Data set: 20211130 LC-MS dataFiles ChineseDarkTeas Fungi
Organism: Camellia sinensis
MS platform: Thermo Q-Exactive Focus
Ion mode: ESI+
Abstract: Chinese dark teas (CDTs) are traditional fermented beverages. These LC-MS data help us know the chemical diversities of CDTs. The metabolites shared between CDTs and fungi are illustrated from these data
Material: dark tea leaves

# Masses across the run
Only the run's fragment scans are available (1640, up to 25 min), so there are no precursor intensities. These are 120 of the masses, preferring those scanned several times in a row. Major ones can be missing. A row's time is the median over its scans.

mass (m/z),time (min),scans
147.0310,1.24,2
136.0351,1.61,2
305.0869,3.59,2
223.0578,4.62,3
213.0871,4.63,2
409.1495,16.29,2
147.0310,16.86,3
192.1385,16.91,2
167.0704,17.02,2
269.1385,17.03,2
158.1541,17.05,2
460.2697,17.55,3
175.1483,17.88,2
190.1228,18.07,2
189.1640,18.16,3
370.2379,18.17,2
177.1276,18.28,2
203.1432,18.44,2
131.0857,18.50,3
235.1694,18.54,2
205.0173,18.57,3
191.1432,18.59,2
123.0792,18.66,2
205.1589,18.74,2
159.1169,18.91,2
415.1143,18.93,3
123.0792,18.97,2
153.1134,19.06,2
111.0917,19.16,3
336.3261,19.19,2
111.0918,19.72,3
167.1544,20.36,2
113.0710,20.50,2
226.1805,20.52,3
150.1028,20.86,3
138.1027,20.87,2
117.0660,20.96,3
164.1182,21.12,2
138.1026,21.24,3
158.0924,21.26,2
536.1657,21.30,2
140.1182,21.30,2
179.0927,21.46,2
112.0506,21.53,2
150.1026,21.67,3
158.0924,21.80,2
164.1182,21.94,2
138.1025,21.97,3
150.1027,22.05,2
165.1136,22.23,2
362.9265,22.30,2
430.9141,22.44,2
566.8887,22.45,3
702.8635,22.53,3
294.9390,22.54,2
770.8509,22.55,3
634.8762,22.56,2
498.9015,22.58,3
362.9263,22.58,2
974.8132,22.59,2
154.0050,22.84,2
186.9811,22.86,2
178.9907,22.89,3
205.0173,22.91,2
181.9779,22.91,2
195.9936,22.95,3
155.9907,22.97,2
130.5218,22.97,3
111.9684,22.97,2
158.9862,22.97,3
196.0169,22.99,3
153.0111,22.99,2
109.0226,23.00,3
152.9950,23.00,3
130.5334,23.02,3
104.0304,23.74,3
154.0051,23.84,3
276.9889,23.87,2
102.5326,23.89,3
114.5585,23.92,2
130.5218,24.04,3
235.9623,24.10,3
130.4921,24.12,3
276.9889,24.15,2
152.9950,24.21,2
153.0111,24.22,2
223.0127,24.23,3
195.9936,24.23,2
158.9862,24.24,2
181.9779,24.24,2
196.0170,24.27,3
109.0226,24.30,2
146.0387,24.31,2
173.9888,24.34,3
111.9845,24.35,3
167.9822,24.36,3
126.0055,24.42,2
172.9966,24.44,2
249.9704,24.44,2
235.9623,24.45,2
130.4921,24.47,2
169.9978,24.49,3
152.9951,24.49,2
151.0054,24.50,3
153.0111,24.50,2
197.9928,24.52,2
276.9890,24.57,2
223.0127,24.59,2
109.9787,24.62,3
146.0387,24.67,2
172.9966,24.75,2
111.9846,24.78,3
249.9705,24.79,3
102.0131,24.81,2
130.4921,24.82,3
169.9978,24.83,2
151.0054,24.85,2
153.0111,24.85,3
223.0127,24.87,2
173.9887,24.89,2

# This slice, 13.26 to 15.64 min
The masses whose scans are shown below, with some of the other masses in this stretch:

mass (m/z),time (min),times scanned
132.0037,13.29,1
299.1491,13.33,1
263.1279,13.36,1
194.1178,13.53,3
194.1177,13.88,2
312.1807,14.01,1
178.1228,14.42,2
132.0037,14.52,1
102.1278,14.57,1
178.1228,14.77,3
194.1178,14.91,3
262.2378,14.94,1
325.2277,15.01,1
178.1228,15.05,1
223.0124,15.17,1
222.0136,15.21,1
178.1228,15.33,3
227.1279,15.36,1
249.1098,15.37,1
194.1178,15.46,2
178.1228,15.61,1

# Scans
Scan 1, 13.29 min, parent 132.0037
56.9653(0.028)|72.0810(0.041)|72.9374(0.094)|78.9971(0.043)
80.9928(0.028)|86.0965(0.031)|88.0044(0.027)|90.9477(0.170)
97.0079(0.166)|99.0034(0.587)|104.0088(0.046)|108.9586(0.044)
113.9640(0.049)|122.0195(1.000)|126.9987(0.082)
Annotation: Likely magnesium adduct ion: MgC4H5O2Na+. A better scan would help confirm this.

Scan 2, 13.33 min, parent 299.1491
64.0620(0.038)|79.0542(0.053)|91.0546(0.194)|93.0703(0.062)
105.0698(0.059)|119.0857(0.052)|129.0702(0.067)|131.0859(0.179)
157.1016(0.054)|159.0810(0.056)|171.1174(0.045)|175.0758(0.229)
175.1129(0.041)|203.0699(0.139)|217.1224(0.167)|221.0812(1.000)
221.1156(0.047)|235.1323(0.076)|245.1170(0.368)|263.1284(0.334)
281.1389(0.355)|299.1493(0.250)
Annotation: C15H23O6+; most likely C15H22O6 as [M+H]+. No structure assigned. Class: Prenol lipids.
Annotated peaks:
  m/z 79.0542 C6H7+
  m/z 91.0546 C7H7+
  m/z 93.0703 C7H9+
  m/z 105.0698 C8H9+ (loss of C7H14O6)
  m/z 119.0857 C9H11+ (loss of C6H12O6)
  m/z 129.0702 C10H9+
  m/z 131.0859 C10H11+ (loss of C5H12O6)
  m/z 157.1016 C12H13+
  m/z 159.0810 C11H11O+
  m/z 171.1174 C13H15+
  m/z 175.1129 C12H15O+ (loss of C3H8O5)
  m/z 203.0699 C12H11O3+
  m/z 217.1224 C14H17O2+
  m/z 221.0812 C12H13O4+
  m/z 245.1170 C15H17O3+ (loss of 3 H2O)
  m/z 263.1284 C15H19O4+ (loss of 2 H2O)
  m/z 281.1389 C15H21O5+ (loss of H2O)
  m/z 299.1493 precursor

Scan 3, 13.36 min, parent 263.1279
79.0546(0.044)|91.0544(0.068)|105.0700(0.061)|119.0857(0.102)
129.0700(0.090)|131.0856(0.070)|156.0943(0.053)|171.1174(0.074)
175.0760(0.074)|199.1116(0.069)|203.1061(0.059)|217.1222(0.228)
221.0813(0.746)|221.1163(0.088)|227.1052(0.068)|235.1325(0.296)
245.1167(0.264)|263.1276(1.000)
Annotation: Appears at about the same time as scan 2, and together they fit one molecule, C15H22O6, as [M+H]+ there and [M+H-2H2O]+ here. The ion is then C15H19O4+.
Annotated peaks:
  m/z 79.0546 C6H7+ (loss of C9H12O4)
  m/z 91.0544 C7H7+ (loss of C8H12O4)
  m/z 105.0700 C8H9+ (loss of C7H10O4)
  m/z 119.0857 C9H11+ (loss of C6H8O4)
  m/z 129.0700 C10H9+ (loss of C5H10O4)
  m/z 131.0856 C10H11+ (loss of C5H8O4)
  m/z 171.1174 C13H15+ (loss of C2H4O4)
  m/z 175.0760 C11H11O2+ (loss of C4H8O2)
  m/z 199.1116 C14H15O+ (loss of CH2O2 + H2O)
  m/z 203.1061 C13H15O2+ (loss of C2H4O2)
  m/z 217.1222 C14H17O2+ (loss of CH2O2)
  m/z 221.0813 C12H13O4+ (loss of C3H6)
  m/z 235.1325 C14H19O3+ (loss of CO)
  m/z 263.1276 precursor

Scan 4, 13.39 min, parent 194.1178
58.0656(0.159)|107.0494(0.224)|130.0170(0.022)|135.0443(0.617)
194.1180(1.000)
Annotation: C11H16NO2+; most likely C11H16NO2 as [M]+. No structure assigned.
Ranked candidates for C11H16NO2 [M]+:
  0.52 (4-carboxyphenyl)methyl-trimethylazanium, C[N+](C)(C)Cc1ccc(C(=O)O)cc1
  0.06 (3-carboxyphenyl)methyl-trimethylazanium, C[N+](C)(C)Cc1cccc(C(=O)O)c1
  0.42 not listed
Annotated peaks:
  m/z 58.0656 C3H8N+ (loss of C8H8O2)
  m/z 107.0494 C7H7O+ (loss of C4H9NO)
  m/z 135.0443 C8H7O2+ (loss of C3H9N)
  m/z 194.1180 precursor

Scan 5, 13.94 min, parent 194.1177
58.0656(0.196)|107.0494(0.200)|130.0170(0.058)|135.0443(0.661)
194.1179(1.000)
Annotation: C11H16NO2+; most likely C11H16NO2 as [M]+. No structure assigned.
Ranked candidates for C11H16NO2 [M]+:
  0.52 (4-carboxyphenyl)methyl-trimethylazanium, C[N+](C)(C)Cc1ccc(C(=O)O)cc1
  0.06 (3-carboxyphenyl)methyl-trimethylazanium, C[N+](C)(C)Cc1cccc(C(=O)O)c1
  0.42 not listed
Annotated peaks:
  m/z 58.0656 C3H8N+ (loss of C8H8O2)
  m/z 107.0494 C7H7O+ (loss of C4H9NO)
  m/z 135.0443 C8H7O2+ (loss of C3H9N)
  m/z 194.1179 precursor

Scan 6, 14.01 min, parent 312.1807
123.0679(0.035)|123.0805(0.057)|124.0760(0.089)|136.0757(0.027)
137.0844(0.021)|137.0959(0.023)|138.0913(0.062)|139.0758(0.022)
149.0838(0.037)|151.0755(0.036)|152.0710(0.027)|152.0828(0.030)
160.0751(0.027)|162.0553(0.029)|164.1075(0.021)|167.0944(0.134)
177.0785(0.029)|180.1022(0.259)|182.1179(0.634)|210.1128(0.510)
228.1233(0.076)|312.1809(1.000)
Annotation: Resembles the [M+H-H2O]+ spectrum of 1-[4,5-bis(hydroxymethyl)-3-methoxy-2-methylphenoxy]-3-methylbutane-2,3-diol (COc1c(C)c(OCC(O)C(C)(C)O)cc(CO)c1CO, m/z 283.1540); the precursor differs by +CH3N. Ion formula C16H26NO5+. The link is tentative.
Annotated peaks:
  m/z 123.0805 C8H11O+ (loss of C8H15NO4)
  m/z 124.0760 C7H10NO+ (loss of C9H16O4)
  m/z 136.0757 C8H10NO+ (loss of C8H16O4)
  m/z 138.0913 C8H12NO+ (loss of C8H14O4)
  m/z 139.0758 C8H11O2+ (loss of C8H15NO3)
  m/z 151.0755 C9H11O2+ (loss of C7H15NO3)
  m/z 152.0710 C8H10NO2+ (loss of C8H16O3)
  m/z 164.1075 C10H14NO+ (loss of C6H12O4)
  m/z 167.0944 C9H13NO2+•
  m/z 180.1022 C10H14NO2+ (loss of C6H12O3)
  m/z 182.1179 C10H16NO2+ (loss of C6H10O3)
  m/z 210.1128 C11H16NO3+ (loss of C5H10O2)
  m/z 312.1809 precursor

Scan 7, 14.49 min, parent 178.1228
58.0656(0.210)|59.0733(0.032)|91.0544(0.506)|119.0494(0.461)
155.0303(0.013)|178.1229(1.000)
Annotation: The ion is C11H16NO+.
Ranked candidates for C11H16NO [M]+:
  0.34 (3-formylphenyl)methyl-trimethylazanium, C[N+](C)(C)Cc1cccc(C=O)c1
  0.27 (2-formylphenyl)methyl-trimethylazanium, C[N+](C)(C)Cc1ccccc1C=O
  0.16 trimethyl(phenacyl)azanium, C[N+](C)(C)CC(=O)c1ccccc1
  0.04 (4-formylphenyl)methyl-trimethylazanium, C[N+](C)(C)Cc1ccc(C=O)cc1
  0.19 not listed
Annotated peaks:
  m/z 58.0656 C3H8N+ (loss of C8H8O)
  m/z 91.0544 C7H7+ (loss of C4H9NO)
  m/z 119.0494 C8H7O+ (loss of C3H9N)
  m/z 178.1229 precursor

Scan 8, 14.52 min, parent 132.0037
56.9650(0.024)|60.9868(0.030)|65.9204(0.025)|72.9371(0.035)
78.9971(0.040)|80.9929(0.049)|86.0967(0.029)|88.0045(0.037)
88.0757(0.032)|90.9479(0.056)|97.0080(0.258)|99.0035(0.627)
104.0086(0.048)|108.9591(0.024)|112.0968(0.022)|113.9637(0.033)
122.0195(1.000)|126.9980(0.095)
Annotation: Likely magnesium adduct ion: MgC4H5O2Na+. A better scan would help confirm this.

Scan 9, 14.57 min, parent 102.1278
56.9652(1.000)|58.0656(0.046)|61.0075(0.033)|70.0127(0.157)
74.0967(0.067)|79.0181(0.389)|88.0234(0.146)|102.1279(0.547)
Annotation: Tentative composition C6H16N+. This spectrum alone may not be enough to confirm it. Some main peaks are unassigned, so the spectrum may be mixed.

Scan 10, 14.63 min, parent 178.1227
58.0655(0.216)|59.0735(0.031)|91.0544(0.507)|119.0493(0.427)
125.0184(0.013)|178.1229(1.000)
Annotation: The ion is C11H16NO+.
Ranked candidates for C11H16NO [M]+:
  0.34 (3-formylphenyl)methyl-trimethylazanium, C[N+](C)(C)Cc1cccc(C=O)c1
  0.27 (2-formylphenyl)methyl-trimethylazanium, C[N+](C)(C)Cc1ccccc1C=O
  0.16 trimethyl(phenacyl)azanium, C[N+](C)(C)CC(=O)c1ccccc1
  0.04 (4-formylphenyl)methyl-trimethylazanium, C[N+](C)(C)Cc1ccc(C=O)cc1
  0.19 not listed
Annotated peaks:
  m/z 58.0655 C3H8N+ (loss of C8H8O)
  m/z 91.0544 C7H7+ (loss of C4H9NO)
  m/z 119.0493 C8H7O+ (loss of C3H9N)
  m/z 178.1229 precursor

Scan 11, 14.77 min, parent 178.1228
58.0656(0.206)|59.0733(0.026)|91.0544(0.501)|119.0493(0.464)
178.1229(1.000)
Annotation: The ion is C11H16NO+.
Ranked candidates for C11H16NO [M]+:
  0.34 (3-formylphenyl)methyl-trimethylazanium, C[N+](C)(C)Cc1cccc(C=O)c1
  0.27 (2-formylphenyl)methyl-trimethylazanium, C[N+](C)(C)Cc1ccccc1C=O
  0.16 trimethyl(phenacyl)azanium, C[N+](C)(C)CC(=O)c1ccccc1
  0.04 (4-formylphenyl)methyl-trimethylazanium, C[N+](C)(C)Cc1ccc(C=O)cc1
  0.19 not listed
Annotated peaks:
  m/z 58.0656 C3H8N+ (loss of C8H8O)
  m/z 91.0544 C7H7+ (loss of C4H9NO)
  m/z 119.0493 C8H7O+ (loss of C3H9N)
  m/z 178.1229 precursor

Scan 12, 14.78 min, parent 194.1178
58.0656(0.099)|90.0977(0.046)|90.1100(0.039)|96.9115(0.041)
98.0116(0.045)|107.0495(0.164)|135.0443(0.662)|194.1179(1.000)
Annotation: C11H16NO2+; most likely C11H16NO2 as [M]+. No structure assigned.
Ranked candidates for C11H16NO2 [M]+:
  0.51 (4-carboxyphenyl)methyl-trimethylazanium, C[N+](C)(C)Cc1ccc(C(=O)O)cc1
  0.06 (3-carboxyphenyl)methyl-trimethylazanium, C[N+](C)(C)Cc1cccc(C(=O)O)c1
  0.43 not listed
Annotated peaks:
  m/z 58.0656 C3H8N+ (loss of C8H8O2)
  m/z 107.0495 C7H7O+ (loss of C4H9NO)
  m/z 135.0443 C8H7O2+ (loss of C3H9N)
  m/z 194.1179 precursor

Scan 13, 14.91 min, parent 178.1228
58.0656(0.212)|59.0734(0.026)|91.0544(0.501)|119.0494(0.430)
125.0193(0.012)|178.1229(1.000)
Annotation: The ion is C11H16NO+.
Ranked candidates for C11H16NO [M]+:
  0.34 (3-formylphenyl)methyl-trimethylazanium, C[N+](C)(C)Cc1cccc(C=O)c1
  0.27 (2-formylphenyl)methyl-trimethylazanium, C[N+](C)(C)Cc1ccccc1C=O
  0.16 trimethyl(phenacyl)azanium, C[N+](C)(C)CC(=O)c1ccccc1
  0.04 (4-formylphenyl)methyl-trimethylazanium, C[N+](C)(C)Cc1ccc(C=O)cc1
  0.19 not listed
Annotated peaks:
  m/z 58.0656 C3H8N+ (loss of C8H8O)
  m/z 91.0544 C7H7+ (loss of C4H9NO)
  m/z 119.0494 C8H7O+ (loss of C3H9N)
  m/z 178.1229 precursor

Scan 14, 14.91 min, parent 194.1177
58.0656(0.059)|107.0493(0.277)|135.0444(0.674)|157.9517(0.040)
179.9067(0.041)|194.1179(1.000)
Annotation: The ion is C11H16NO2+.
Annotated peaks:
  m/z 58.0656 C3H8N+ (loss of C8H8O2)
  m/z 107.0493 C7H7O+ (loss of C4H9NO)
  m/z 135.0444 C8H7O2+ (loss of C3H9N)
  m/z 194.1179 precursor

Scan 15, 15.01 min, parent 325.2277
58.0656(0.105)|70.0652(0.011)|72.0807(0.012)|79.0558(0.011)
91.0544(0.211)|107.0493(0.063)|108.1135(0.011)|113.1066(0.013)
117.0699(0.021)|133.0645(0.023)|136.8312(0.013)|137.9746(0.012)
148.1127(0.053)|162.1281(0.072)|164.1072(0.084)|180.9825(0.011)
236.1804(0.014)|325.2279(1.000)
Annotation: The ion is C21H29N2O+.
Annotated peaks:
  m/z 58.0656 C3H8N+
  m/z 70.0652 C4H8N+
  m/z 72.0807 C4H10N+
  m/z 91.0544 C7H7+
  m/z 107.0493 C7H7O+
  m/z 113.1066 C6H13N2+
  m/z 117.0699 C9H9+
  m/z 133.0645 C9H9O+ (loss of C12H20N2)
  m/z 148.1127 C10H14N+ (loss of C11H15NO)
  m/z 162.1281 C11H16N+ (loss of C10H13NO)
  m/z 164.1072 C10H14NO+ (loss of C11H15N)
  m/z 325.2279 precursor

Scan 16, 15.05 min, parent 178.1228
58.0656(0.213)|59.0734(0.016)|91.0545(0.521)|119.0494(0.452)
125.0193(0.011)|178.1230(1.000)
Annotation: The ion is C11H16NO+.
Ranked candidates for C11H16NO [M]+:
  0.34 (3-formylphenyl)methyl-trimethylazanium, C[N+](C)(C)Cc1cccc(C=O)c1
  0.27 (2-formylphenyl)methyl-trimethylazanium, C[N+](C)(C)Cc1ccccc1C=O
  0.16 trimethyl(phenacyl)azanium, C[N+](C)(C)CC(=O)c1ccccc1
  0.04 (4-formylphenyl)methyl-trimethylazanium, C[N+](C)(C)Cc1ccc(C=O)cc1
  0.19 not listed
Annotated peaks:
  m/z 58.0656 C3H8N+ (loss of C8H8O)
  m/z 91.0545 C7H7+ (loss of C4H9NO)
  m/z 119.0494 C8H7O+ (loss of C3H9N)
  m/z 178.1230 precursor

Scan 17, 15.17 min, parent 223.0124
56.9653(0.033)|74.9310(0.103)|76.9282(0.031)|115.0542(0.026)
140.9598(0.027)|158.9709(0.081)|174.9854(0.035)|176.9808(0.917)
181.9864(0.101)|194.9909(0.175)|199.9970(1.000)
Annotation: Reads as metal adduct ion.

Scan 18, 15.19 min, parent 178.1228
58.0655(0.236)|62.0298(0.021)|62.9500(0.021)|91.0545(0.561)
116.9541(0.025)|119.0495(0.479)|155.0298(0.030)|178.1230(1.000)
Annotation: The ion is C11H16NO+.
Ranked candidates for C11H16NO [M]+:
  0.34 (3-formylphenyl)methyl-trimethylazanium, C[N+](C)(C)Cc1cccc(C=O)c1
  0.27 (2-formylphenyl)methyl-trimethylazanium, C[N+](C)(C)Cc1ccccc1C=O
  0.16 trimethyl(phenacyl)azanium, C[N+](C)(C)CC(=O)c1ccccc1
  0.04 (4-formylphenyl)methyl-trimethylazanium, C[N+](C)(C)Cc1ccc(C=O)cc1
  0.19 not listed
Annotated peaks:
  m/z 58.0655 C3H8N+ (loss of C8H8O)
  m/z 91.0545 C7H7+ (loss of C4H9NO)
  m/z 119.0495 C8H7O+ (loss of C3H9N)
  m/z 178.1230 precursor

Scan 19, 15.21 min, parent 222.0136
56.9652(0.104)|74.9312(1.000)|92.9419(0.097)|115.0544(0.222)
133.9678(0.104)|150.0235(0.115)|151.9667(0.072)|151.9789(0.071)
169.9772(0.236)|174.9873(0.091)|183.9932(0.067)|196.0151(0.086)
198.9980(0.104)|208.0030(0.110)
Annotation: Reads as inorganic or metal-containing ion.

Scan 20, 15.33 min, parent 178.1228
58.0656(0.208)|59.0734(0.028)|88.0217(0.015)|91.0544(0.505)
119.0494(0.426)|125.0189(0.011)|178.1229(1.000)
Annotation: The ion is C11H16NO+.
Ranked candidates for C11H16NO [M]+:
  0.34 (3-formylphenyl)methyl-trimethylazanium, C[N+](C)(C)Cc1cccc(C=O)c1
  0.27 (2-formylphenyl)methyl-trimethylazanium, C[N+](C)(C)Cc1ccccc1C=O
  0.16 trimethyl(phenacyl)azanium, C[N+](C)(C)CC(=O)c1ccccc1
  0.04 (4-formylphenyl)methyl-trimethylazanium, C[N+](C)(C)Cc1ccc(C=O)cc1
  0.19 not listed
Annotated peaks:
  m/z 58.0656 C3H8N+ (loss of C8H8O)
  m/z 91.0544 C7H7+ (loss of C4H9NO)
  m/z 119.0494 C8H7O+ (loss of C3H9N)
  m/z 178.1229 precursor

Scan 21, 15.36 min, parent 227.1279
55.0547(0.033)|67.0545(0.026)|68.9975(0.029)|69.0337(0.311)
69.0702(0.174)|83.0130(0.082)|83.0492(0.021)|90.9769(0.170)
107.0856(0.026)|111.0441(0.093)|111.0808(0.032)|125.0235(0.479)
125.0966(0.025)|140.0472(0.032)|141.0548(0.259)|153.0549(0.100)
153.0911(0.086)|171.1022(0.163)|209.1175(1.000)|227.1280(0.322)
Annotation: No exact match. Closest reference: LL-P880gamma, CCCC(O)C(O)c1cc(OC)cc(=O)o1 ([M+H]+ 229.1071), shifted by -1.9793 (+CH2 -O). Likely C12H18O4, observed as [M+H]+. The scaffold is a hypothesis.
Annotated peaks:
  m/z 55.0547 C4H7+ (loss of C8H12O4)
  m/z 67.0545 C5H7+ (loss of C7H12O4)
  m/z 68.9975 C3HO2+ (loss of C9H18O2)
  m/z 69.0337 C4H5O+ (loss of C8H14O3)
  m/z 69.0702 C5H9+ (loss of C7H10O4)
  m/z 83.0492 C5H7O+ (loss of C7H12O3)
  m/z 111.0441 C6H7O2+ (loss of C6H12O2)
  m/z 125.0235 C6H5O3+ (loss of C6H14O)
  m/z 141.0548 C7H9O3+ (loss of C5H10O)
  m/z 153.0549 C8H9O3+ (loss of C4H10O)
  m/z 209.1175 C12H17O3+ (loss of H2O)
  m/z 227.1280 precursor

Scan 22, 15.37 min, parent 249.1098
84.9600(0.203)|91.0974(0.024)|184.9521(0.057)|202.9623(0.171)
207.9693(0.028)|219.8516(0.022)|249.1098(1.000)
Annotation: Elutes with scan 21, and the two masses fit one molecule, C12H18O4, as [M+H]+ there and [M+Na]+ here. That would make the ion C12H18NaO4+.

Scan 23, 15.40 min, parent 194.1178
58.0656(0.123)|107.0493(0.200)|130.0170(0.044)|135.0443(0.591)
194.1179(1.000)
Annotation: C11H16NO2+; most likely C11H16NO2 as [M]+. No structure assigned.
Ranked candidates for C11H16NO2 [M]+:
  0.52 (4-carboxyphenyl)methyl-trimethylazanium, C[N+](C)(C)Cc1ccc(C(=O)O)cc1
  0.06 (3-carboxyphenyl)methyl-trimethylazanium, C[N+](C)(C)Cc1cccc(C(=O)O)c1
  0.42 not listed
Annotated peaks:
  m/z 58.0656 C3H8N+ (loss of C8H8O2)
  m/z 107.0493 C7H7O+ (loss of C4H9NO)
  m/z 135.0443 C8H7O2+ (loss of C3H9N)
  m/z 194.1179 precursor

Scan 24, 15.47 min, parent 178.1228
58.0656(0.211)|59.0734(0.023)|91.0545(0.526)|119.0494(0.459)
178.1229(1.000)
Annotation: The ion is C11H16NO+. Class: Benzene and substituted derivatives.
Ranked candidates for C11H16NO [M]+:
  0.34 (3-formylphenyl)methyl-trimethylazanium, C[N+](C)(C)Cc1cccc(C=O)c1
  0.27 (2-formylphenyl)methyl-trimethylazanium, C[N+](C)(C)Cc1ccccc1C=O
  0.16 trimethyl(phenacyl)azanium, C[N+](C)(C)CC(=O)c1ccccc1
  0.04 (4-formylphenyl)methyl-trimethylazanium, C[N+](C)(C)Cc1ccc(C=O)cc1
  0.19 not listed
Annotated peaks:
  m/z 58.0656 C3H8N+ (loss of C8H8O)
  m/z 91.0545 C7H7+ (loss of C4H9NO)
  m/z 119.0494 C8H7O+ (loss of C3H9N)
  m/z 178.1229 precursor

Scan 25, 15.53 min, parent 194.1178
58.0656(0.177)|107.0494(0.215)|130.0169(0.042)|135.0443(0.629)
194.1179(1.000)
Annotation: C11H16NO2+; most likely C11H16NO2 as [M]+. No structure assigned.
Ranked candidates for C11H16NO2 [M]+:
  0.52 (4-carboxyphenyl)methyl-trimethylazanium, C[N+](C)(C)Cc1ccc(C(=O)O)cc1
  0.06 (3-carboxyphenyl)methyl-trimethylazanium, C[N+](C)(C)Cc1cccc(C(=O)O)c1
  0.42 not listed
Annotated peaks:
  m/z 58.0656 C3H8N+ (loss of C8H8O2)
  m/z 107.0494 C7H7O+ (loss of C4H9NO)
  m/z 135.0443 C8H7O2+ (loss of C3H9N)
  m/z 194.1179 precursor

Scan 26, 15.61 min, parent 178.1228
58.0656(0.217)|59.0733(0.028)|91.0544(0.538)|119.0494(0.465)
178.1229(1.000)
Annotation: The ion is C11H16NO+.
Ranked candidates for C11H16NO [M]+:
  0.34 (3-formylphenyl)methyl-trimethylazanium, C[N+](C)(C)Cc1cccc(C=O)c1
  0.27 (2-formylphenyl)methyl-trimethylazanium, C[N+](C)(C)Cc1ccccc1C=O
  0.16 trimethyl(phenacyl)azanium, C[N+](C)(C)CC(=O)c1ccccc1
  0.04 (4-formylphenyl)methyl-trimethylazanium, C[N+](C)(C)Cc1ccc(C=O)cc1
  0.19 not listed
Annotated peaks:
  m/z 58.0656 C3H8N+ (loss of C8H8O)
  m/z 91.0544 C7H7+ (loss of C4H9NO)
  m/z 119.0494 C8H7O+ (loss of C3H9N)
  m/z 178.1229 precursor

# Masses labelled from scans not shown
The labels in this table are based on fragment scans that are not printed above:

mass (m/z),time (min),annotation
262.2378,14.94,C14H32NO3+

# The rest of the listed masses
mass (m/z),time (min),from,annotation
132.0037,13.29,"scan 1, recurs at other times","probably a magnesium adduct ion (perhaps background, or a peak's tail)"
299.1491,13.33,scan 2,probably C15H22O6 [M+H]+
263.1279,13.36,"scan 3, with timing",probably [M+H-2H2O]+ of the molecule that gives 299.1491 (C15H22O6)
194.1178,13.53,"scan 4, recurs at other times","probably C11H16NO2 [M]+ (perhaps background, or a peak's tail)"
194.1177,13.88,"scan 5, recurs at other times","probably C11H16NO2 [M]+ (perhaps background, or a peak's tail)"
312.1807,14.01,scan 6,C16H26NO5+
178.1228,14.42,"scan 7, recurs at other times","C11H16NO+ (perhaps background, or a peak's tail)"
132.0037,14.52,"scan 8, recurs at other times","probably a magnesium adduct ion (perhaps background, or a peak's tail)"
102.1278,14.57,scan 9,tentatively C6H16N+ (the spectrum may be mixed)
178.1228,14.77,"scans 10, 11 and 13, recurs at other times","C11H16NO+ (perhaps background, or a peak's tail)"
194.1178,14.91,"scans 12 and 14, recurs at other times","probably C11H16NO2 [M]+ (perhaps background, or a peak's tail)"
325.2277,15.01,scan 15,C21H29N2O+
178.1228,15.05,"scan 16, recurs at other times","C11H16NO+ (perhaps background, or a peak's tail)"
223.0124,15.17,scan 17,probably a metal adduct ion
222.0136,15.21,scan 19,probably an inorganic or metal-containing ion
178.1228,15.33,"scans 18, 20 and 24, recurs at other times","C11H16NO+ (perhaps background, or a peak's tail)"
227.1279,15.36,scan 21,probably C12H18O4 [M+H]+
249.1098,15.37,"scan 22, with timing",probably [M+Na]+ of the molecule that gives 227.1279 (C12H18O4)
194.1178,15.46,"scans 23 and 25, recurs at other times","probably C11H16NO2 [M]+ (perhaps background, or a peak's tail)"
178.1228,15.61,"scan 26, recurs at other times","C11H16NO+ (perhaps background, or a peak's tail)"

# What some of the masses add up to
- At 13.33 min, 2 masses probably come from one molecule, C15H22O6: 299.1491 [M+H]+ and 263.1279 [M+H-2H2O]+.
- At 15.36 min, 2 masses probably come from one molecule, C12H18O4: 227.1279 [M+H]+ and 249.1098 [M+Na]+.